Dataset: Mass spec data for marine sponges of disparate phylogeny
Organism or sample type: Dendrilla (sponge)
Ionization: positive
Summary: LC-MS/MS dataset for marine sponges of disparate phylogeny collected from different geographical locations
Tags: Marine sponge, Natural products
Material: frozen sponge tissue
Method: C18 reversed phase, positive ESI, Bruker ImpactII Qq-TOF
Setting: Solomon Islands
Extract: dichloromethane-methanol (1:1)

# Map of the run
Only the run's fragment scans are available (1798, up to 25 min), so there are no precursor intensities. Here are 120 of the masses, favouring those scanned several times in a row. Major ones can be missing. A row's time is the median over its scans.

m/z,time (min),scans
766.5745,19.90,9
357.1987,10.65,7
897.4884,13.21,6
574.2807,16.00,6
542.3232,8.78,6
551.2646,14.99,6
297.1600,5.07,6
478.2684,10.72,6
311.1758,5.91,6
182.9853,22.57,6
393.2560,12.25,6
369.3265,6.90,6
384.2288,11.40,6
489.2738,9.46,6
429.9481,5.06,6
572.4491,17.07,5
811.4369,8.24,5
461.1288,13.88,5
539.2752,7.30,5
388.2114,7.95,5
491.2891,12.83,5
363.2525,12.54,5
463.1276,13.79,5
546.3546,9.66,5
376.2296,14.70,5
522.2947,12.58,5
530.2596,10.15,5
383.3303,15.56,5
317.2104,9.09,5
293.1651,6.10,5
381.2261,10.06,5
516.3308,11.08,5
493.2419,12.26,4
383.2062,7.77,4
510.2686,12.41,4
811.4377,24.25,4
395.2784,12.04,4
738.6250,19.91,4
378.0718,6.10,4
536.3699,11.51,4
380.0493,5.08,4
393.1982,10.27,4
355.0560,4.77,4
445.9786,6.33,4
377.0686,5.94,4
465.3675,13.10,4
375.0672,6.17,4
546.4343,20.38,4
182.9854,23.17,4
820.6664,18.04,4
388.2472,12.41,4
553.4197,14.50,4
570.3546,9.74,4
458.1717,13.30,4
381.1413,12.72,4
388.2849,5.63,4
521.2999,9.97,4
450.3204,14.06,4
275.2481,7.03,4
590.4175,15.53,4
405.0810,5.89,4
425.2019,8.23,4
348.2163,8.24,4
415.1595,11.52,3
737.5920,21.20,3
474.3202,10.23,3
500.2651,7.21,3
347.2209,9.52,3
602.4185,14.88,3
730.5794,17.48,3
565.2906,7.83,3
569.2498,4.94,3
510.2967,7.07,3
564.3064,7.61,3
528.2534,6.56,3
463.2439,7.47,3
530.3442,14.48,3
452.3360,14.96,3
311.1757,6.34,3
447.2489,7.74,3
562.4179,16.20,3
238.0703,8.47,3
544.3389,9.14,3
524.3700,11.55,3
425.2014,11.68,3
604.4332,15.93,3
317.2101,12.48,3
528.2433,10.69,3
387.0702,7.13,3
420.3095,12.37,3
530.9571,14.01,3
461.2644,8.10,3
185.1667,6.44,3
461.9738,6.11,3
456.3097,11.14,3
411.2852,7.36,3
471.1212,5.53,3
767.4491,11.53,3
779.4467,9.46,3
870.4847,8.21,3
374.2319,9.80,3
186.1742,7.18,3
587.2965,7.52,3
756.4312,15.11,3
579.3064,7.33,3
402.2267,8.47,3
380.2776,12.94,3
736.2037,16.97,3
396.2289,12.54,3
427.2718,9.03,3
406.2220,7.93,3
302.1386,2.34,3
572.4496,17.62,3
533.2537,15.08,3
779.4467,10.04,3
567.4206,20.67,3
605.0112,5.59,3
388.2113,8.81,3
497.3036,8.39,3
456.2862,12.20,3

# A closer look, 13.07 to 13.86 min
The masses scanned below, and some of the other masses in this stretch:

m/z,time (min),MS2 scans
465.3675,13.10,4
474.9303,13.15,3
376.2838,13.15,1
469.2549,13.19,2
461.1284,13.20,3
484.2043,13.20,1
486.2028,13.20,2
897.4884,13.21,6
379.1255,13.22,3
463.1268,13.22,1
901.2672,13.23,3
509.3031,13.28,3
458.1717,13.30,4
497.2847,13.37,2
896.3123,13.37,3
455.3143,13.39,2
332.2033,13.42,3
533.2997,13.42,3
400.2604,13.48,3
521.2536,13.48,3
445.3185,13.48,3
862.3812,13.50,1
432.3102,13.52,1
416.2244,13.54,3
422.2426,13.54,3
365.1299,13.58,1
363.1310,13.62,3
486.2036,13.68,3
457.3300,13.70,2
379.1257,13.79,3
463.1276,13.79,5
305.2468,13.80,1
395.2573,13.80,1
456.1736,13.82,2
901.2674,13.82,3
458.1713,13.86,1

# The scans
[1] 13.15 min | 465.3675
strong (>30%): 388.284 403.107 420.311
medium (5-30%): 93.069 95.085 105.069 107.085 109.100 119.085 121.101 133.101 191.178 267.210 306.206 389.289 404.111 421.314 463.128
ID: Losses from the precursor: C2H7N to 420.311. Fragments with one fitting formula: 133.101 C10H13+, 121.101 C9H13+, 119.085 C9H11+, 109.100 C8H13+, 107.085 C8H11+, 105.069 C8H9+, 95.085 C7H11+, 93.069 C7H9+.

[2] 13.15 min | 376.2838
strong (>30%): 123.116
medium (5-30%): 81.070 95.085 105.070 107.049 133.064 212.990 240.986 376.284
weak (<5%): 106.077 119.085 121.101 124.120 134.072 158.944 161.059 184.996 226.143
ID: Ion formula C23H38NO3+; adduct and structure open. Estimated probability 0.97.
Fragment ions:
81.070: C6H9+
95.085: C7H11+
105.070: C8H9+
107.049: C7H7O+
123.116: C9H15+
133.064: C9H9O+
376.284: C23H38NO3+ (precursor)

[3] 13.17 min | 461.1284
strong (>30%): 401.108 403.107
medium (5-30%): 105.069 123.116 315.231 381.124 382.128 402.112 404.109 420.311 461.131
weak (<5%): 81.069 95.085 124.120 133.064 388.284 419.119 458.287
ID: Losses from the precursor: C2H4O2 to 401.108. Fragments with one fitting formula: 123.116 C9H15+, 105.069 C8H9+.

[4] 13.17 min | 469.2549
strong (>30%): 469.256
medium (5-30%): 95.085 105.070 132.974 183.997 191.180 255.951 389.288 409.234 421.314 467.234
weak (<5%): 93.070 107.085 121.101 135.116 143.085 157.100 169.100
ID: Likely formula C26H38O6 ([M+Na]+, ion C26H38NaO6+). Estimated probability 0.97.
Fragment ions:
93.070: C7H9+
95.085: C7H11+
105.070: C8H9+
107.085: C8H11+
121.101: C9H13+
135.116: C10H15+
143.085: C11H11+
157.100: C12H13+
169.100: C13H13+
191.180: C14H23+
409.234: C24H34NaO4+ loss of C2H4O2
469.256: C26H38NaO6+ (precursor)

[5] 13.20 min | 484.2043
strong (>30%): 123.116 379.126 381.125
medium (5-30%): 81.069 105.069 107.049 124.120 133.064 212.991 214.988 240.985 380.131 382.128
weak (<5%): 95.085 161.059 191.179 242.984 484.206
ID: Fragments with one fitting formula: 123.116 C9H15+, 107.049 C7H7O+, 105.069 C8H9+, 81.069 C6H9+.

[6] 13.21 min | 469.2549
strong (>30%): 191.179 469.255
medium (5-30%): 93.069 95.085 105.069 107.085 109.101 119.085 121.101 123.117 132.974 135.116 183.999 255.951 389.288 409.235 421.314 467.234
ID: Likely formula C26H38O6 ([M+Na]+, ion C26H38NaO6+). Estimated probability 0.98.
Fragment ions:
93.069: C7H9+
95.085: C7H11+
105.069: C8H9+
107.085: C8H11+
109.101: C8H13+
119.085: C9H11+
121.101: C9H13+
123.117: C9H15+
135.116: C10H15+
183.999: C7H4O6+•
191.179: C14H23+
469.255: C26H38NaO6+ (precursor)

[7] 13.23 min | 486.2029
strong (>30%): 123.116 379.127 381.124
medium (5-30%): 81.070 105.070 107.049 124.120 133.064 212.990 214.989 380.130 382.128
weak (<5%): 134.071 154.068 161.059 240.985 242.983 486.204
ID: Fragments with one fitting formula: 123.116 C9H15+, 107.049 C7H7O+, 105.070 C8H9+, 81.070 C6H9+.

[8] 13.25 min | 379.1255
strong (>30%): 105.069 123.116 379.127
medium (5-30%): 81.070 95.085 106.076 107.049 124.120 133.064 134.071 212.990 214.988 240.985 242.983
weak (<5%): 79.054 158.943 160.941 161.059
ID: Candidate ion formulas, none certain: C20H28BrO2+ 0.11. Fragments with one fitting formula: 123.116 C9H15+, 107.049 C7H7O+, 105.069 C8H9+, 95.085 C7H11+, 81.070 C6H9+.

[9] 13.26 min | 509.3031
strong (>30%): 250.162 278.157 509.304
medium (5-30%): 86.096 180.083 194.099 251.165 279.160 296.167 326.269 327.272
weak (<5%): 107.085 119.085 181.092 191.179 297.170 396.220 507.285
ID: Candidate ion formulas, none certain: C27H45N2O5S+ 0.41. Fragments with one fitting formula: 107.085 C8H11+, 86.096 C5H12N+.

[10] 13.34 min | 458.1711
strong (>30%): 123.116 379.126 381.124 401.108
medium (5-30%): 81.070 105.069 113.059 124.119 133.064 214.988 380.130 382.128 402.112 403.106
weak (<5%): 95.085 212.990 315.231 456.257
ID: Fragments with one fitting formula: 123.116 C9H15+, 105.069 C8H9+, 81.070 C6H9+.

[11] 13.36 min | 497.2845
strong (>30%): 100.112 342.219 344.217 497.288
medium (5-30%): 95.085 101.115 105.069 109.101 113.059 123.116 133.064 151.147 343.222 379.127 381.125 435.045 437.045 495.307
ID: Candidate ion formulas, none certain: C25H41N2O8+ 0.21. Fragments with one fitting formula: 151.147 C11H19+, 123.116 C9H15+, 109.101 C8H13+, 105.069 C8H9+, 100.112 C6H14N+, 95.085 C7H11+.

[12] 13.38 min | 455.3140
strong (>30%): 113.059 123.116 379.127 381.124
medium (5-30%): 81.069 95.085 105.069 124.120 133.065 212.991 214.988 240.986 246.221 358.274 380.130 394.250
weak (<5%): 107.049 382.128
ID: Ion formula probably C29H43O4+. Estimated probability 0.63.
Fragment ions:
81.069: C6H9+
95.085: C7H11+
105.069: C8H9+
107.049: C7H7O+
113.059: C6H9O2+
123.116: C9H15+
133.065: C9H9O+

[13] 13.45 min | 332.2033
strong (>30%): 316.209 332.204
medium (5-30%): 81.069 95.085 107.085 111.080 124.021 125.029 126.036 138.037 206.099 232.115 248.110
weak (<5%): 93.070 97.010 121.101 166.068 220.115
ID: Ion formula probably C20H30NOS+. Estimated probability 0.58.
Fragment ions:
81.069: C6H9+
93.070: C7H9+
95.085: C7H11+
97.010: C5H5S+
107.085: C8H11+
111.080: C7H11O+
121.101: C9H13+
124.021: C6H6NS+
125.029: C6H7NS+•
126.036: C6H8NS+
138.037: C7H8NS+
166.068: C9H12NS+
206.099: C12H16NS+
220.115: C13H18NS+
232.115: C14H18NS+
248.110: C14H18NOS+ loss of C6H12
332.204: C20H30NOS+ (precursor)

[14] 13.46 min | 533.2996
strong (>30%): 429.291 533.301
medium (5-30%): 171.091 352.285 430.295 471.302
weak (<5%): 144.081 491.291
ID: Fragments with one fitting formula: 171.091 C11H11N2+, 144.081 C10H10N+.

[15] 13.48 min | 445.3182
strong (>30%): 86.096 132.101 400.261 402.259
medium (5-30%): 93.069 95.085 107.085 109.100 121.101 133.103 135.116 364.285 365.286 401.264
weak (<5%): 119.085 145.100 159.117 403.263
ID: Losses from the precursor: C2H7N to 400.261. Fragments with one fitting formula: 135.116 C10H15+, 121.101 C9H13+, 109.100 C8H13+, 107.085 C8H11+, 95.085 C7H11+, 93.069 C7H9+, 86.096 C5H12N+. Often a marker: 86.096 (leucine or isoleucine immonium); isomers are possible.

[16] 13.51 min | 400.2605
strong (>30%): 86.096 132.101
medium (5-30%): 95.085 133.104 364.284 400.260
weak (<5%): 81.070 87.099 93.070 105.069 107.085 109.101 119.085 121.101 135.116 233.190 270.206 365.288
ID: Ion formula probably C26H35NNaO+. This ion alone may not settle the call. Much of the strong signal is not assigned to this ion.

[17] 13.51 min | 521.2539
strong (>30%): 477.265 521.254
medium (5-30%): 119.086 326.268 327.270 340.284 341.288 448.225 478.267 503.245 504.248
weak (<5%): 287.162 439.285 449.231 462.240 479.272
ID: Losses from the precursor: CO2 to 477.265. Fragments with one fitting formula: 119.086 C9H11+.

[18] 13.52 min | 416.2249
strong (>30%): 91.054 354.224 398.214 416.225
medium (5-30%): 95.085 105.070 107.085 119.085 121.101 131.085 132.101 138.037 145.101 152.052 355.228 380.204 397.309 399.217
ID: Likely formula C24H33NO3S ([M+H]+, ion C24H34NO3S+). Estimated probability 0.93.
Fragment ions:
91.054: C7H7+
95.085: C7H11+
105.070: C8H9+
107.085: C8H11+
119.085: C9H11+
121.101: C9H13+
131.085: C10H11+
132.101: C6H14NO2+
138.037: C7H8NS+
145.101: C11H13+
152.052: C8H10NS+
354.224: C23H32NS+ loss of CH2O3
380.204: C24H30NOS+ loss of 2 H2O
398.214: C24H32NO2S+ loss of H2O
416.225: C24H34NO3S+ (precursor)

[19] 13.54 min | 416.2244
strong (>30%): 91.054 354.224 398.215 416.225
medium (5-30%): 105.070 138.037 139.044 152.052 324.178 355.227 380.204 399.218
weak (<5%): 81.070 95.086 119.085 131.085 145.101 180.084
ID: Likely formula C24H33NO3S ([M+H]+, ion C24H34NO3S+). Estimated probability 0.94.
Fragment ions:
81.070: C6H9+
91.054: C7H7+
95.086: C7H11+
105.070: C8H9+
119.085: C9H11+
131.085: C10H11+
138.037: C7H8NS+
145.101: C11H13+
152.052: C8H10NS+
180.084: C10H14NS+
324.178: C21H26NS+ loss of C3H8O3
354.224: C23H32NS+ loss of CH2O3
380.204: C24H30NOS+ loss of 2 H2O
398.215: C24H32NO2S+ loss of H2O
416.225: C24H34NO3S+ (precursor)

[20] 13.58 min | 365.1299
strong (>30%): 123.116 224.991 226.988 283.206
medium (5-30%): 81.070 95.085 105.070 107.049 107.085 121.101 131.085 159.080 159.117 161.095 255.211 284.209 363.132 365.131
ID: Fragments with one fitting formula: 159.117 C12H15+, 131.085 C10H11+, 123.116 C9H15+, 121.101 C9H13+, 107.085 C8H11+, 107.049 C7H7O+, 105.070 C8H9+, 95.085 C7H11+, 81.070 C6H9+.

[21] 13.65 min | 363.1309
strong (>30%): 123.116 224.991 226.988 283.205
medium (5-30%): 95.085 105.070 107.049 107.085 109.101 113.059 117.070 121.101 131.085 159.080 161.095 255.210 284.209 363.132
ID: Candidate ion formulas, none certain: C20H28BrO+ 0.16. Fragments with one fitting formula: 131.085 C10H11+, 123.116 C9H15+, 121.101 C9H13+, 117.070 C9H9+, 113.059 C6H9O2+, 109.101 C8H13+, 107.085 C8H11+, 107.049 C7H7O+, 105.070 C8H9+, 95.085 C7H11+.

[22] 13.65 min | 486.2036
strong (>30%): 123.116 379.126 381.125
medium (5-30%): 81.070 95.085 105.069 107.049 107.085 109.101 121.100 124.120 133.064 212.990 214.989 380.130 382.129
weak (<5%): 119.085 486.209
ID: Fragments with one fitting formula: 123.116 C9H15+, 121.100 C9H13+, 109.101 C8H13+, 107.085 C8H11+, 107.049 C7H7O+, 105.069 C8H9+, 95.085 C7H11+, 81.070 C6H9+.

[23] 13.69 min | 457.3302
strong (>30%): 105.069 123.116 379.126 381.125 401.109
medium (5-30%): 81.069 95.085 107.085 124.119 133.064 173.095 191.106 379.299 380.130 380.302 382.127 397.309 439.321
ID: Ion formula C29H45O4+; adduct and structure open. Estimated probability 0.97.
Fragment ions:
81.069: C6H9+
95.085: C7H11+
105.069: C8H9+
107.085: C8H11+
123.116: C9H15+
133.064: C9H9O+
173.095: C12H13O+
191.106: C12H15O2+
379.299: C27H39O+ loss of C2H6O3
397.309: C27H41O2+ loss of C2H4O2
439.321: C29H43O3+ loss of H2O

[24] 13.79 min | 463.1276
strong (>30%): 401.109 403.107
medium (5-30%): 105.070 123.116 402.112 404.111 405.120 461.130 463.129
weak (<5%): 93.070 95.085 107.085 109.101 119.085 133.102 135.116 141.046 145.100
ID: Losses from the precursor: C2H4O2 to 403.107. Fragments with one fitting formula: 123.116 C9H15+, 105.070 C8H9+.

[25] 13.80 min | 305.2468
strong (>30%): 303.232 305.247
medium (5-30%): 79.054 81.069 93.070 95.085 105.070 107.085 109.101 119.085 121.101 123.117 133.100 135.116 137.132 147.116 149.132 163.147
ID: Ion formula C20H33O2+; adduct and structure open. Estimated probability 1.00.
Fragment ions:
79.054: C6H7+
81.069: C6H9+
93.070: C7H9+
95.085: C7H11+
105.070: C8H9+
107.085: C8H11+
109.101: C8H13+
119.085: C9H11+
121.101: C9H13+
123.117: C9H15+
133.100: C10H13+
135.116: C10H15+
137.132: C10H17+
147.116: C11H15+
149.132: C11H17+
163.147: C12H19+
305.247: C20H33O2+ (precursor)

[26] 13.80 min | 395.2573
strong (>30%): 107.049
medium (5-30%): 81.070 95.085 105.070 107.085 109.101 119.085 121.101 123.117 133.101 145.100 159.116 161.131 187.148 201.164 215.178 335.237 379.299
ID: Ion formula probably C26H35O3+. Estimated probability 0.62.
Fragment ions:
81.070: C6H9+
95.085: C7H11+
105.070: C8H9+
107.049: C7H7O+
107.085: C8H11+
109.101: C8H13+
119.085: C9H11+
121.101: C9H13+
123.117: C9H15+
133.101: C10H13+
145.100: C11H13+
159.116: C12H15+
161.131: C12H17+
187.148: C14H19+
201.164: C15H21+
215.178: C16H23+
335.237: C24H31O+ loss of C2H4O2

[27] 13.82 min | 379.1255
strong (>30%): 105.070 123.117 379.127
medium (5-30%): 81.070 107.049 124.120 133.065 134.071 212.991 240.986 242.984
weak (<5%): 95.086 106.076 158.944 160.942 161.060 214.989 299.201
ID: Candidate ion formulas, none certain: C20H28BrO2+ 0.10. Fragments with one fitting formula: 123.117 C9H15+, 107.049 C7H7O+, 105.070 C8H9+, 81.070 C6H9+.

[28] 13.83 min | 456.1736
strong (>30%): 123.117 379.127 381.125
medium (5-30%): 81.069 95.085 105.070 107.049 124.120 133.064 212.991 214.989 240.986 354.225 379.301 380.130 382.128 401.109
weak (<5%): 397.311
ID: Likely formula C22H31BrO4 ([M+NH4]+, ion C22H35BrNO4+). Estimated probability 0.96. Likely class: Prenol lipids.
Fragment ions:
81.069: C6H9+
95.085: C7H11+
105.070: C8H9+
107.049: C7H7O+
123.117: C9H15+
133.064: C9H9O+
212.991: C9H10BrO+
240.986: C10H10BrO2+
379.127: C20H28BrO2+ loss of C2H7NO2
Chance of each structure for C22H31BrO4 [M+NH4]+:
CC(=O)OC1(C)CCCC(C)(C)C1CC(=O)C(C)=CCCc1coc(Br)c1 (22%)
none of these (78%)

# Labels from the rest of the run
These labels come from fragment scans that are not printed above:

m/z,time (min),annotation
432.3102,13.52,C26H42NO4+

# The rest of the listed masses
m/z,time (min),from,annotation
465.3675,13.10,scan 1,not assigned
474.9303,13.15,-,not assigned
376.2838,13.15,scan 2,C23H38NO3+
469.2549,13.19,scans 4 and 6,probably C26H38O6 [M+Na]+
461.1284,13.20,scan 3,not assigned
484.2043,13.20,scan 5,not assigned
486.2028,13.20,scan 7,not assigned
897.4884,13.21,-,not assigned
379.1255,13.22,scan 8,not assigned
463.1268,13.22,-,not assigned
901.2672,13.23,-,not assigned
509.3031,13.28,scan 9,not assigned
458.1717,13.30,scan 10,not assigned
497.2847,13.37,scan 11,not assigned
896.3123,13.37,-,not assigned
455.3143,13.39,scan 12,tentatively C29H43O4+
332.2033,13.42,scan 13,tentatively C20H30NOS+
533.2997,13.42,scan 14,not assigned
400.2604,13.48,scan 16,tentatively C26H35NNaO+ (the spectrum may be mixed)
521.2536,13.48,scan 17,not assigned
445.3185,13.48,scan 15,not assigned
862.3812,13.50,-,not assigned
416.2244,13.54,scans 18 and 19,probably C24H33NO3S [M+H]+
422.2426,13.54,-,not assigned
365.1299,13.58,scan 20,not assigned
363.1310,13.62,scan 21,not assigned
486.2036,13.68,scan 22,not assigned
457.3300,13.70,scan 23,C29H45O4+
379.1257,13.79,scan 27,not assigned
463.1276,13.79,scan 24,not assigned
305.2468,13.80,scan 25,C20H33O2+
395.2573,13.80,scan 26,tentatively C26H35O3+
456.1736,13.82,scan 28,probably C22H31BrO4 [M+NH4]+
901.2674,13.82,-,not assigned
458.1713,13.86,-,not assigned